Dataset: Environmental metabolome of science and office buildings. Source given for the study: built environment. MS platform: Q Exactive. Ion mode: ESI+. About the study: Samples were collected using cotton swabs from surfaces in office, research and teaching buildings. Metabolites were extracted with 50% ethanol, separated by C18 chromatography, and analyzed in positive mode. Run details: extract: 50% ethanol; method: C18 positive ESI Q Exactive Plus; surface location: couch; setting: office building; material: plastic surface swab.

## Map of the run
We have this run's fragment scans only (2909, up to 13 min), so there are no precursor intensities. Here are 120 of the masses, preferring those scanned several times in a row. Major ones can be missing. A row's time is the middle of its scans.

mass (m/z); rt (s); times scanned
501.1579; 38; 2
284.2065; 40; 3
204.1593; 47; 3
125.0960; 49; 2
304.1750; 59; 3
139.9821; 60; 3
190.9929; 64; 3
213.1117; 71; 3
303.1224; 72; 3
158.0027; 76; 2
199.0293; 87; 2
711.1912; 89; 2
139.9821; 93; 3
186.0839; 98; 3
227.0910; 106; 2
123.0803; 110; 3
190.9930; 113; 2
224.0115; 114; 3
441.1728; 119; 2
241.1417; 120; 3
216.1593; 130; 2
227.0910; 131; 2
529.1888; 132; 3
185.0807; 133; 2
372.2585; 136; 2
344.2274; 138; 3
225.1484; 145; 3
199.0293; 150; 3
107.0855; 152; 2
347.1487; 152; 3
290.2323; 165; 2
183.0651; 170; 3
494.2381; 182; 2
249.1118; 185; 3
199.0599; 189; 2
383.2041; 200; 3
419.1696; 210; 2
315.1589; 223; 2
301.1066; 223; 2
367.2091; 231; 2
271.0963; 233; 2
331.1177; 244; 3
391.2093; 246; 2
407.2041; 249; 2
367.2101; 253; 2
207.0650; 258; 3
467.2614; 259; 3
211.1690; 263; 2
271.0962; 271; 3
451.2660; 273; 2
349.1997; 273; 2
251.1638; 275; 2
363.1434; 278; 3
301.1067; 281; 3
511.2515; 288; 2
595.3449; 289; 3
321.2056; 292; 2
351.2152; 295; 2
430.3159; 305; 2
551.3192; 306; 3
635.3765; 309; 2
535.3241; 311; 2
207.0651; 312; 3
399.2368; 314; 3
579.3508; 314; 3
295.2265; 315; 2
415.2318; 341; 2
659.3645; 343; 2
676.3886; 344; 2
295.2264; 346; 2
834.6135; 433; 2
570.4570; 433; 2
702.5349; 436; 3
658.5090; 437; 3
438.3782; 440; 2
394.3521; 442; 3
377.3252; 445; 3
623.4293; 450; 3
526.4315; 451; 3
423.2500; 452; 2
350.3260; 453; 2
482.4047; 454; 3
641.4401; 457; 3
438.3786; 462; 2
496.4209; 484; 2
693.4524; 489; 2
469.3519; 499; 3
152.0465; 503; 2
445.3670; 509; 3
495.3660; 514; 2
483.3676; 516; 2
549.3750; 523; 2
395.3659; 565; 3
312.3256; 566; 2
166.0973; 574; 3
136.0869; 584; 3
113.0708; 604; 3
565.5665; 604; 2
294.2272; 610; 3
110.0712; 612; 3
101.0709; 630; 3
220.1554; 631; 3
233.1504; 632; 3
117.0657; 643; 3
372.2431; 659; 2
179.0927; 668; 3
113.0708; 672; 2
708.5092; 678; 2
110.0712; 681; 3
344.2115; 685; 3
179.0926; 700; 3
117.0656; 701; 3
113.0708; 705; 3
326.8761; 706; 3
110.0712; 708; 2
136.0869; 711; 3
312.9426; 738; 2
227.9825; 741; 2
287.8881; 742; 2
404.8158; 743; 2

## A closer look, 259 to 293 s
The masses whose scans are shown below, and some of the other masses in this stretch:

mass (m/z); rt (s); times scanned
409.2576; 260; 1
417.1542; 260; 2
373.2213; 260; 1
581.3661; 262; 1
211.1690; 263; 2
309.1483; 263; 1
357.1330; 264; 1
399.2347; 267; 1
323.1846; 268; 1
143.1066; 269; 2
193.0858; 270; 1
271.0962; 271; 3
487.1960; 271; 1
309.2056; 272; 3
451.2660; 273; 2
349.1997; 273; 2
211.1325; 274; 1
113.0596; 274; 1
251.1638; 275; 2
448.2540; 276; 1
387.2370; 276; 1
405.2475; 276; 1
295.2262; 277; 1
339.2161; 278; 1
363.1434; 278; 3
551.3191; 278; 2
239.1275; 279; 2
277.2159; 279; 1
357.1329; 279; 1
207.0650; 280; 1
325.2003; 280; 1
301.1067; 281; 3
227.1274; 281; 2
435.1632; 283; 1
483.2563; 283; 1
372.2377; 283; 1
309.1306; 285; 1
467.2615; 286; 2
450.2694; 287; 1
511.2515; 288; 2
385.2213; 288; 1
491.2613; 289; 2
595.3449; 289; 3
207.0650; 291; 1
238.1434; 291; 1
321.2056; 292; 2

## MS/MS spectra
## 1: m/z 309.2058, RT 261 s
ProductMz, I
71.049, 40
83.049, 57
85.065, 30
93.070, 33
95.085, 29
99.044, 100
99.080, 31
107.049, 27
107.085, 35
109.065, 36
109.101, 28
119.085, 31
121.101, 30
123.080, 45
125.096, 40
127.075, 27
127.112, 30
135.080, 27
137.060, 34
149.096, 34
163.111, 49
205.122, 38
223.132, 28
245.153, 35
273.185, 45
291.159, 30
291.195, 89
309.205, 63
C18H29O4+; most likely C18H28O4 as [M+H]+. No structure assigned. Estimated probability 0.83.
Peaks:
  m/z 71.049 C4H7O+
  m/z 83.049 C5H7O+
  m/z 85.065 C5H9O+
  m/z 93.070 C7H9+
  m/z 95.085 C7H11+
  m/z 99.044 C5H7O2+
  m/z 99.080 C6H11O+
  m/z 107.049 C7H7O+
  m/z 107.085 C8H11+
  m/z 109.065 C7H9O+
  m/z 109.101 C8H13+
  m/z 119.085 C9H11+
  m/z 123.080 C8H11O+
  m/z 127.075 C7H11O2+
  m/z 127.112 C8H15O+
  m/z 135.080 C9H11O+
  m/z 137.060 C8H9O2+
  m/z 149.096 C10H13O+
  m/z 163.111 C11H15O+
  m/z 205.122 C13H17O2+
  m/z 223.132 C13H19O3+
  m/z 245.153 C16H21O2+
  m/z 273.185 C18H25O2+
  m/z 291.195 C18H27O3+
  m/z 309.205 C18H29O4+ (precursor)

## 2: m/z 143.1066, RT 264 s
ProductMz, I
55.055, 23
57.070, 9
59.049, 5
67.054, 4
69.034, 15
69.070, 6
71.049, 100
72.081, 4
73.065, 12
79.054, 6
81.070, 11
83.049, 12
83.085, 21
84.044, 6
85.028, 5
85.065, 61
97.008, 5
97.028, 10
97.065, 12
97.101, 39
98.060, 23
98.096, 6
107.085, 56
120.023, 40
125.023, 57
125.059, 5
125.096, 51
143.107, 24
The ion is C8H15O2+. Estimated probability 1.00.
Peaks:
  m/z 55.055 C4H7+
  m/z 57.070 C4H9+
  m/z 59.049 C3H7O+
  m/z 67.054 C5H7+
  m/z 69.034 C4H5O+
  m/z 69.070 C5H9+
  m/z 71.049 C4H7O+
  m/z 73.065 C4H9O+
  m/z 79.054 C6H7+
  m/z 81.070 C6H9+
  m/z 83.049 C5H7O+
  m/z 83.085 C6H11+
  m/z 85.028 C4H5O2+
  m/z 85.065 C5H9O+
  m/z 97.065 C6H9O+
  m/z 97.101 C7H13+
  m/z 107.085 C8H11+
  m/z 143.107 C8H15O2+ (precursor)

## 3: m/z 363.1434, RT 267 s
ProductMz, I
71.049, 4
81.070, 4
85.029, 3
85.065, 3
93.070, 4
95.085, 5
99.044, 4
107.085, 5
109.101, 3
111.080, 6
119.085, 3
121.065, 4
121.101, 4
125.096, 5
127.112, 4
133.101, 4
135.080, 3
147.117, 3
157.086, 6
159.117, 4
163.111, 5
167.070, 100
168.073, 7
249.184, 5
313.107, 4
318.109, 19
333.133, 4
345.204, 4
C19H23O7+; most likely C19H22O7 as [M+H]+. No structure assigned. Estimated probability 0.95.
Peaks:
  m/z 95.085 C7H11+
  m/z 107.085 C8H11+
  m/z 111.080 C7H11O+
  m/z 127.112 C8H15O+
  m/z 133.101 C10H13+
  m/z 157.086 C8H13O3+
  m/z 163.111 C11H15O+
  m/z 167.070 C9H11O3+
  m/z 318.109 C17H18O6+•

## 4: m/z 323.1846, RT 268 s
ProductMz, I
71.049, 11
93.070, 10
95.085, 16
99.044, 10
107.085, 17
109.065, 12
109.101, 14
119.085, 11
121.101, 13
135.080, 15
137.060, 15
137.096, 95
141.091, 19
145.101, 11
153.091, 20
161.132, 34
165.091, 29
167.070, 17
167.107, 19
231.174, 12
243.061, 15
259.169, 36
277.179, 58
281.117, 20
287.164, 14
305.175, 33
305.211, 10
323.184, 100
The ion is C18H27O5+. Estimated probability 0.98.
Peaks:
  m/z 71.049 C4H7O+
  m/z 93.070 C7H9+
  m/z 95.085 C7H11+
  m/z 99.044 C5H7O2+
  m/z 107.085 C8H11+
  m/z 109.065 C7H9O+
  m/z 109.101 C8H13+
  m/z 119.085 C9H11+
  m/z 135.080 C9H11O+
  m/z 137.060 C8H9O2+
  m/z 137.096 C9H13O+
  m/z 141.091 C8H13O2+
  m/z 145.101 C11H13+
  m/z 153.091 C9H13O2+
  m/z 161.132 C12H17+
  m/z 165.091 C10H13O2+
  m/z 167.070 C9H11O3+
  m/z 167.107 C10H15O2+
  m/z 231.174 C16H23O+
  m/z 259.169 C17H23O2+
  m/z 277.179 C17H25O3+
  m/z 287.164 C18H23O3+
  m/z 305.175 C18H25O4+
  m/z 323.184 C18H27O5+ (precursor)

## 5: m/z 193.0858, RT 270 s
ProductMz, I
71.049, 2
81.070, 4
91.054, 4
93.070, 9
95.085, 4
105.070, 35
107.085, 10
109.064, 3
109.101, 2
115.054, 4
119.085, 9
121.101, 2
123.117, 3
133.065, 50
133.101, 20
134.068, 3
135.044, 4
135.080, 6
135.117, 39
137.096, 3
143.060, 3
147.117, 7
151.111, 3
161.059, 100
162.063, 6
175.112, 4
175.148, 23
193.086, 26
The ion is C11H13O3+. Estimated probability 1.00.
Peaks:
  m/z 81.070 C6H9+
  m/z 93.070 C7H9+
  m/z 105.070 C8H9+
  m/z 107.085 C8H11+
  m/z 115.054 C9H7+
  m/z 119.085 C9H11+
  m/z 133.065 C9H9O+
  m/z 135.080 C9H11O+
  m/z 161.059 C10H9O2+
  m/z 193.086 C11H13O3+ (precursor)

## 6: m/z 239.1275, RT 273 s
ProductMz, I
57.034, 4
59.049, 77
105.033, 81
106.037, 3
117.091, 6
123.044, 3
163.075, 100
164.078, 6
C13H19O4+; most likely C13H18O4 as [M+H]+. No structure assigned. Estimated probability 0.98. Class: Benzene and substituted derivatives.
Chance of each structure for C13H18O4 [M+H]+:
  5% 1-(1-hydroxypropan-2-yloxy)propan-2-yl benzoate, CC(CO)OCC(C)OC(=O)c1ccccc1
  4% 3-(3-hydroxypropoxy)propyl benzoate, O=C(OCCCOCCCO)c1ccccc1
  3% 1-(2-hydroxypropoxy)propan-2-yl benzoate, CC(O)COCC(C)OC(=O)c1ccccc1
  88% other
Peaks:
  m/z 57.034 C3H5O+
  m/z 59.049 C3H7O+
  m/z 105.033 C7H5O+
  m/z 117.091 C6H13O2+
  m/z 163.075 C10H11O2+

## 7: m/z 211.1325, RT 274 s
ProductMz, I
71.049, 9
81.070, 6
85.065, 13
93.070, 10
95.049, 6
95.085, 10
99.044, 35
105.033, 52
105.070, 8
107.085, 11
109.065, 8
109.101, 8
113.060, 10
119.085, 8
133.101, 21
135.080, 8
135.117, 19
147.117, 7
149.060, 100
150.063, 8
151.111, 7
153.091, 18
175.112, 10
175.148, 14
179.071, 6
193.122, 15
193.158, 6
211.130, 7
The ion is C12H19O3+. Estimated probability 1.00.
Peaks:
  m/z 71.049 C4H7O+
  m/z 81.070 C6H9+
  m/z 85.065 C5H9O+
  m/z 93.070 C7H9+
  m/z 95.049 C6H7O+
  m/z 95.085 C7H11+
  m/z 99.044 C5H7O2+
  m/z 105.033 C7H5O+
  m/z 105.070 C8H9+
  m/z 107.085 C8H11+
  m/z 109.065 C7H9O+
  m/z 109.101 C8H13+
  m/z 113.060 C6H9O2+
  m/z 119.085 C9H11+
  m/z 133.101 C10H13+
  m/z 135.080 C9H11O+
  m/z 135.117 C10H15+
  m/z 147.117 C11H15+
  m/z 149.060 C9H9O2+
  m/z 151.111 C10H15O+
  m/z 153.091 C9H13O2+
  m/z 175.112 C12H15O+
  m/z 193.122 C12H17O2+
  m/z 211.130 C12H19O3+ (precursor)

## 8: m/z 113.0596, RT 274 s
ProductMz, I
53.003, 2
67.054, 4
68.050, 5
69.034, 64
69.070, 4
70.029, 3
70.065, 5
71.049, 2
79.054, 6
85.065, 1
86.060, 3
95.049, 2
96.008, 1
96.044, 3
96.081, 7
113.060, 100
The ion is C6H9O2+. Estimated probability 1.00.
Chance of each structure for C6H10O3 [M+H-H2O]+:
  39% (Hydroxyethyl)methacrylate, C=C(C)C(=O)OCCO
  61% other
Peaks:
  m/z 67.054 C5H7+
  m/z 69.034 C4H5O+
  m/z 69.070 C5H9+
  m/z 113.060 C6H9O2+ (precursor)

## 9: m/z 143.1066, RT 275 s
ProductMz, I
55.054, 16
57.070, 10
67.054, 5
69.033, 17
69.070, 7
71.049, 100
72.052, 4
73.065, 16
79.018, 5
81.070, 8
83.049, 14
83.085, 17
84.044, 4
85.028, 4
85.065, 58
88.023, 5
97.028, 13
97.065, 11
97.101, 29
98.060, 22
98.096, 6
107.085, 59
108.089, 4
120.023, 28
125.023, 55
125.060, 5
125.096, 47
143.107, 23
The ion is C8H15O2+. Estimated probability 1.00.
Peaks:
  m/z 55.054 C4H7+
  m/z 57.070 C4H9+
  m/z 67.054 C5H7+
  m/z 69.033 C4H5O+
  m/z 69.070 C5H9+
  m/z 71.049 C4H7O+
  m/z 73.065 C4H9O+
  m/z 81.070 C6H9+
  m/z 83.049 C5H7O+
  m/z 83.085 C6H11+
  m/z 85.028 C4H5O2+
  m/z 85.065 C5H9O+
  m/z 97.065 C6H9O+
  m/z 97.101 C7H13+
  m/z 107.085 C8H11+
  m/z 143.107 C8H15O2+ (precursor)

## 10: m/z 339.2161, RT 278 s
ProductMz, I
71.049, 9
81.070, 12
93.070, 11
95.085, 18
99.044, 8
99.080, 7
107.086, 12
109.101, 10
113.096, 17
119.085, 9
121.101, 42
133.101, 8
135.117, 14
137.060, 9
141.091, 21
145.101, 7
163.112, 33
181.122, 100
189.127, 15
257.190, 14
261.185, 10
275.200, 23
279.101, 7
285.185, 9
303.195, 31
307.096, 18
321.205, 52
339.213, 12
The ion is C19H31O5+. Estimated probability 0.99.
Peaks:
  m/z 71.049 C4H7O+
  m/z 81.070 C6H9+
  m/z 93.070 C7H9+
  m/z 95.085 C7H11+
  m/z 99.044 C5H7O2+
  m/z 99.080 C6H11O+
  m/z 107.086 C8H11+
  m/z 109.101 C8H13+
  m/z 113.096 C7H13O+
  m/z 119.085 C9H11+
  m/z 133.101 C10H13+
  m/z 135.117 C10H15+
  m/z 137.060 C8H9O2+
  m/z 141.091 C8H13O2+
  m/z 145.101 C11H13+
  m/z 163.112 C11H15O+
  m/z 181.122 C11H17O2+
  m/z 189.127 C13H17O+
  m/z 257.190 C18H25O+
  m/z 261.185 C17H25O2+
  m/z 275.200 C18H27O2+
  m/z 285.185 C19H25O2+
  m/z 303.195 C19H27O3+
  m/z 321.205 C19H29O4+
  m/z 339.213 C19H31O5+ (precursor)

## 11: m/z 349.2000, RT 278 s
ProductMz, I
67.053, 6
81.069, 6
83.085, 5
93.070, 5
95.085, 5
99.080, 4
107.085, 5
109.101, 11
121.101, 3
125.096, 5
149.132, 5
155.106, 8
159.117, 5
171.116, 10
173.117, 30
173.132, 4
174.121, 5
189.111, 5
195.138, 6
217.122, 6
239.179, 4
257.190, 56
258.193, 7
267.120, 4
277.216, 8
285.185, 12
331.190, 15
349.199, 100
The ion is C20H29O5+. Estimated probability 1.00.
Peaks:
  m/z 67.053 C5H7+
  m/z 81.069 C6H9+
  m/z 83.085 C6H11+
  m/z 93.070 C7H9+
  m/z 95.085 C7H11+
  m/z 99.080 C6H11O+
  m/z 107.085 C8H11+
  m/z 109.101 C8H13+
  m/z 149.132 C11H17+
  m/z 155.106 C9H15O2+
  m/z 159.117 C12H15+
  m/z 171.116 C13H15+
  m/z 173.117 C9H17O3+
  m/z 173.132 C13H17+
  m/z 189.111 C9H17O4+
  m/z 195.138 C12H19O2+
  m/z 217.122 C14H17O2+
  m/z 239.179 C18H23+
  m/z 257.190 C18H25O+
  m/z 277.216 C18H29O2+
  m/z 285.185 C19H25O2+
  m/z 331.190 C20H27O4+
  m/z 349.199 C20H29O5+ (precursor)

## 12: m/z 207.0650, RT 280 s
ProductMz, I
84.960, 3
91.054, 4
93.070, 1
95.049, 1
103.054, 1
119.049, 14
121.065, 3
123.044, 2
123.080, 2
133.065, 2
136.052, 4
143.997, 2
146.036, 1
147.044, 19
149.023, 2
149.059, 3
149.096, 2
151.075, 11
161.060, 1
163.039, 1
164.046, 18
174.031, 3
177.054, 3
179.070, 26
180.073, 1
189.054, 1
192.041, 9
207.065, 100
C11H11O4+; most likely C11H10O4 as [M+H]+. No structure assigned. Estimated probability 0.97.
Peaks:
  m/z 91.054 C7H7+
  m/z 93.070 C7H9+
  m/z 119.049 C8H7O+
  m/z 121.065 C8H9O+
  m/z 123.044 C7H7O2+
  m/z 123.080 C8H11O+
  m/z 133.065 C9H9O+
  m/z 136.052 C8H8O2+•
  m/z 147.044 C9H7O2+
  m/z 149.023 C8H5O3+
  m/z 149.059 C9H9O2+
  m/z 151.075 C9H11O2+
  m/z 161.060 C10H9O2+
  m/z 163.039 C9H7O3+
  m/z 164.046 C9H8O3+•
  m/z 174.031 C10H6O3+•
  m/z 177.054 C10H9O3+
  m/z 179.070 C10H11O3+
  m/z 192.041 C10H8O4+•
  m/z 207.065 C11H11O4+ (precursor)

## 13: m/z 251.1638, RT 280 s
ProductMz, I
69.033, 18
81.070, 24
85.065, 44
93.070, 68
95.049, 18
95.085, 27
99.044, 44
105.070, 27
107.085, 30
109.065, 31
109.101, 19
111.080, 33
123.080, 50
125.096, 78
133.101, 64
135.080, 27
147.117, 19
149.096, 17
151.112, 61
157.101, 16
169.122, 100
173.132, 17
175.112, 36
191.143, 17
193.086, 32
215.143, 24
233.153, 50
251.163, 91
The ion is C15H23O3+. Estimated probability 1.00.
Peaks:
  m/z 69.033 C4H5O+
  m/z 81.070 C6H9+
  m/z 85.065 C5H9O+
  m/z 93.070 C7H9+
  m/z 95.049 C6H7O+
  m/z 95.085 C7H11+
  m/z 99.044 C5H7O2+
  m/z 105.070 C8H9+
  m/z 107.085 C8H11+
  m/z 109.065 C7H9O+
  m/z 109.101 C8H13+
  m/z 111.080 C7H11O+
  m/z 123.080 C8H11O+
  m/z 133.101 C10H13+
  m/z 135.080 C9H11O+
  m/z 147.117 C11H15+
  m/z 149.096 C10H13O+
  m/z 151.112 C10H15O+
  m/z 157.101 C12H13+
  m/z 169.122 C10H17O2+
  m/z 173.132 C13H17+
  m/z 175.112 C12H15O+
  m/z 191.143 C13H19O+
  m/z 193.086 C11H13O3+
  m/z 215.143 C15H19O+
  m/z 233.153 C15H21O2+
  m/z 251.163 C15H23O3+ (precursor)

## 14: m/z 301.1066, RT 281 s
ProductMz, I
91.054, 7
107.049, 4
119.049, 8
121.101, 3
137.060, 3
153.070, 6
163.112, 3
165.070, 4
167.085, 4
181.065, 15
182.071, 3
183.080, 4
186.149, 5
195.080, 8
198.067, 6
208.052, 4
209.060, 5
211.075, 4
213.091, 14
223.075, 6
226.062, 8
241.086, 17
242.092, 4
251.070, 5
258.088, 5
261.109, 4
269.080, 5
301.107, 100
C17H17O5+; most likely C17H16O5 as [M+H]+. No structure assigned. Estimated probability 0.96.
Peaks:
  m/z 91.054 C7H7+
  m/z 107.049 C7H7O+
  m/z 119.049 C8H7O+
  m/z 137.060 C8H9O2+
  m/z 153.070 C12H9+
  m/z 165.070 C13H9+
  m/z 167.085 C13H11+
  m/z 181.065 C13H9O+
  m/z 183.080 C13H11O+
  m/z 195.080 C14H11O+
  m/z 198.067 C13H10O2+•
  m/z 208.052 C14H8O2+•
  m/z 209.060 C14H9O2+
  m/z 211.075 C14H11O2+
  m/z 213.091 C14H13O2+
  m/z 223.075 C15H11O2+
  m/z 226.062 C14H10O3+•
  m/z 241.086 C15H13O3+
  m/z 251.070 C16H11O3+
  m/z 258.088 C15H14O4+•
  m/z 269.080 C16H13O4+
  m/z 301.107 C17H17O5+ (precursor)

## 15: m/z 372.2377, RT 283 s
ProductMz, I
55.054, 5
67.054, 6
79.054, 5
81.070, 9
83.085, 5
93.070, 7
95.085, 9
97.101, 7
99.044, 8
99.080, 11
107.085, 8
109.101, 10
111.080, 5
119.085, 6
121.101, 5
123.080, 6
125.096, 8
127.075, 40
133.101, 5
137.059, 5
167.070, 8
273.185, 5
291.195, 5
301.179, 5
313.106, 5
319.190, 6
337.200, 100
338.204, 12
C19H34NO6+; most likely C19H30O6 as [M+NH4]+. No structure assigned. Estimated probability 0.95.
Chance of each structure for C19H30O6 [M+NH4]+:
  13% CC1(C)C(=O)OC2CC3(CCC(CCCCCCCC(=O)O)O3)OC21 (in silico)
  87% other
Peaks:
  m/z 55.054 C4H7+
  m/z 67.054 C5H7+
  m/z 79.054 C6H7+
  m/z 81.070 C6H9+
  m/z 83.085 C6H11+
  m/z 93.070 C7H9+
  m/z 95.085 C7H11+
  m/z 97.101 C7H13+
  m/z 99.044 C5H7O2+
  m/z 99.080 C6H11O+
  m/z 107.085 C8H11+
  m/z 109.101 C8H13+
  m/z 111.080 C7H11O+
  m/z 119.085 C9H11+
  m/z 123.080 C8H11O+
  m/z 127.075 C7H11O2+
  m/z 133.101 C10H13+
  m/z 137.059 C8H9O2+
  m/z 167.070 C9H11O3+
  m/z 273.185 C18H25O2+
  m/z 291.195 C18H27O3+
  m/z 301.179 C19H25O3+
  m/z 319.190 C19H27O4+
  m/z 337.200 C19H29O5+

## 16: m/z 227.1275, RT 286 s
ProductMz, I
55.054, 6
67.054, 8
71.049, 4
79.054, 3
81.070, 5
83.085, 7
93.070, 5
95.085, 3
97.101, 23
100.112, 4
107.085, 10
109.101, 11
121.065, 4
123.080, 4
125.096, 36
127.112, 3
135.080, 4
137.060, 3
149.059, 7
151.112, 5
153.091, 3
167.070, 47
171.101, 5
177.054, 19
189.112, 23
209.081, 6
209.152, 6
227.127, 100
The ion is C12H19O4+. Possibly formed in the source. Estimated probability 0.99.
Peaks:
  m/z 55.054 C4H7+
  m/z 67.054 C5H7+
  m/z 71.049 C4H7O+
  m/z 79.054 C6H7+
  m/z 81.070 C6H9+
  m/z 83.085 C6H11+
  m/z 93.070 C7H9+
  m/z 95.085 C7H11+
  m/z 97.101 C7H13+
  m/z 107.085 C8H11+
  m/z 109.101 C8H13+
  m/z 121.065 C8H9O+
  m/z 123.080 C8H11O+
  m/z 127.112 C8H15O+
  m/z 135.080 C9H11O+
  m/z 137.060 C8H9O2+
  m/z 149.059 C9H9O2+
  m/z 151.112 C10H15O+
  m/z 153.091 C9H13O2+
  m/z 167.070 C9H11O3+
  m/z 171.101 C9H15O3+
  m/z 189.112 C9H17O4+
  m/z 227.127 C12H19O4+ (precursor)

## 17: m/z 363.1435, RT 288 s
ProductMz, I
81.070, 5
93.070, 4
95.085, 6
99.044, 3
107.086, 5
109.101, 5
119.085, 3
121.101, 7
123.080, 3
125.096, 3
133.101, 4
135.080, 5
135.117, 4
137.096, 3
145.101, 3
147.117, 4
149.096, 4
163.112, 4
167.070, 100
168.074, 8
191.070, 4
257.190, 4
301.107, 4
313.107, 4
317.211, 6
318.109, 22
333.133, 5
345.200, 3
C19H23O7+; most likely C19H22O7 as [M+H]+. No structure assigned. Estimated probability 0.95.
Peaks:
  m/z 81.070 C6H9+
  m/z 95.085 C7H11+
  m/z 107.086 C8H11+
  m/z 109.101 C8H13+
  m/z 133.101 C10H13+
  m/z 135.080 C9H11O+
  m/z 135.117 C10H15+
  m/z 167.070 C9H11O3+
  m/z 313.107 C18H17O5+
  m/z 318.109 C17H18O6+•
  m/z 333.133 C18H21O6+

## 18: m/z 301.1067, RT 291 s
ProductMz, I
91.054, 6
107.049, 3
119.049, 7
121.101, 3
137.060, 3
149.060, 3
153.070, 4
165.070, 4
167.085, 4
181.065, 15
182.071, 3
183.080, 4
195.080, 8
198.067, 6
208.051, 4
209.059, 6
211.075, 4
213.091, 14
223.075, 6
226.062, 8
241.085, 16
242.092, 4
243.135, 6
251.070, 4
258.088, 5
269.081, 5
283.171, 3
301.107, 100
C17H17O5+; most likely C17H16O5 as [M+H]+. No structure assigned. Estimated probability 0.95.
Peaks:
  m/z 91.054 C7H7+
  m/z 107.049 C7H7O+
  m/z 119.049 C8H7O+
  m/z 137.060 C8H9O2+
  m/z 149.060 C9H9O2+
  m/z 153.070 C12H9+
  m/z 165.070 C13H9+
  m/z 167.085 C13H11+
  m/z 181.065 C13H9O+
  m/z 183.080 C13H11O+
  m/z 195.080 C14H11O+
  m/z 198.067 C13H10O2+•
  m/z 208.051 C14H8O2+•
  m/z 209.059 C14H9O2+
  m/z 211.075 C14H11O2+
  m/z 213.091 C14H13O2+
  m/z 223.075 C15H11O2+
  m/z 226.062 C14H10O3+•
  m/z 241.085 C15H13O3+
  m/z 251.070 C16H11O3+
  m/z 258.088 C15H14O4+•
  m/z 269.081 C16H13O4+
  m/z 301.107 C17H17O5+ (precursor)

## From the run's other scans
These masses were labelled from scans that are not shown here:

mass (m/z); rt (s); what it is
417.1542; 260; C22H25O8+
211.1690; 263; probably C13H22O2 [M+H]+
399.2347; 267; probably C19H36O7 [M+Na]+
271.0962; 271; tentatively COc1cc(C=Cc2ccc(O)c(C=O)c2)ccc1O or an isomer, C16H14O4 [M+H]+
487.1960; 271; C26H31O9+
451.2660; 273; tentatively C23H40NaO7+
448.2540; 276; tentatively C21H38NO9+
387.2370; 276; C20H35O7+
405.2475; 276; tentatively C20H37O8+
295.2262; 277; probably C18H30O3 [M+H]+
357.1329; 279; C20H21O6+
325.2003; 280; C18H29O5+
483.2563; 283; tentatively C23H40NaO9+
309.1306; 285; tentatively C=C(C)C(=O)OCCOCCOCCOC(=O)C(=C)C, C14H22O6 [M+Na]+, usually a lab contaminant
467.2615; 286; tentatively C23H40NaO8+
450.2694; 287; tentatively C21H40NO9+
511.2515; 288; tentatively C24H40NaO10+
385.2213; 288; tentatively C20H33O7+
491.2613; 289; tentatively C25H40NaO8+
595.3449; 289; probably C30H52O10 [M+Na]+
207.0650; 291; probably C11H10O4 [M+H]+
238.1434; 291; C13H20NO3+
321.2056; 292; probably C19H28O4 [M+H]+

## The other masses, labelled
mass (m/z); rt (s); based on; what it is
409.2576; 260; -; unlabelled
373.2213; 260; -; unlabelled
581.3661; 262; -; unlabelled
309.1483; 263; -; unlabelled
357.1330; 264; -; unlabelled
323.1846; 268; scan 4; C18H27O5+
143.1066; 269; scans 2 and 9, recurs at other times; C8H15O2+ (perhaps background, or a peak's tail)
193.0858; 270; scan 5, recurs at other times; C11H13O3+ (perhaps background, or a peak's tail)
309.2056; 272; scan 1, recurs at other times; probably C18H28O4 [M+H]+ (perhaps background, or a peak's tail)
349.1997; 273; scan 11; C20H29O5+
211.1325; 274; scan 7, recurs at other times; C12H19O3+ (perhaps background, or a peak's tail)
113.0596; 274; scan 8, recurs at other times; C6H9O2+ (perhaps background, or a peak's tail)
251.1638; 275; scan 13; C15H23O3+
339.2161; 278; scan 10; C19H31O5+
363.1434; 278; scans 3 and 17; probably C19H22O7 [M+H]+
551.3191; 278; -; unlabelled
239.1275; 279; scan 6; probably C13H18O4 [M+H]+
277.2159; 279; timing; probably [M+H-H2O]+ of the molecule that gives 295.2262 (C18H30O3)
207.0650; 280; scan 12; probably C11H10O4 [M+H]+
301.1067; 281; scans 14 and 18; probably C17H16O5 [M+H]+
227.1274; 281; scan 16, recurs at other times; C12H19O4+ (perhaps background, or a peak's tail)
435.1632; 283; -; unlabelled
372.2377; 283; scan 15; probably C19H30O6 [M+NH4]+

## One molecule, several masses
- At 277 s, 2 masses probably come from one molecule, C18H30O3: 295.2262 [M+H]+ and 277.2159 [M+H-H2O]+.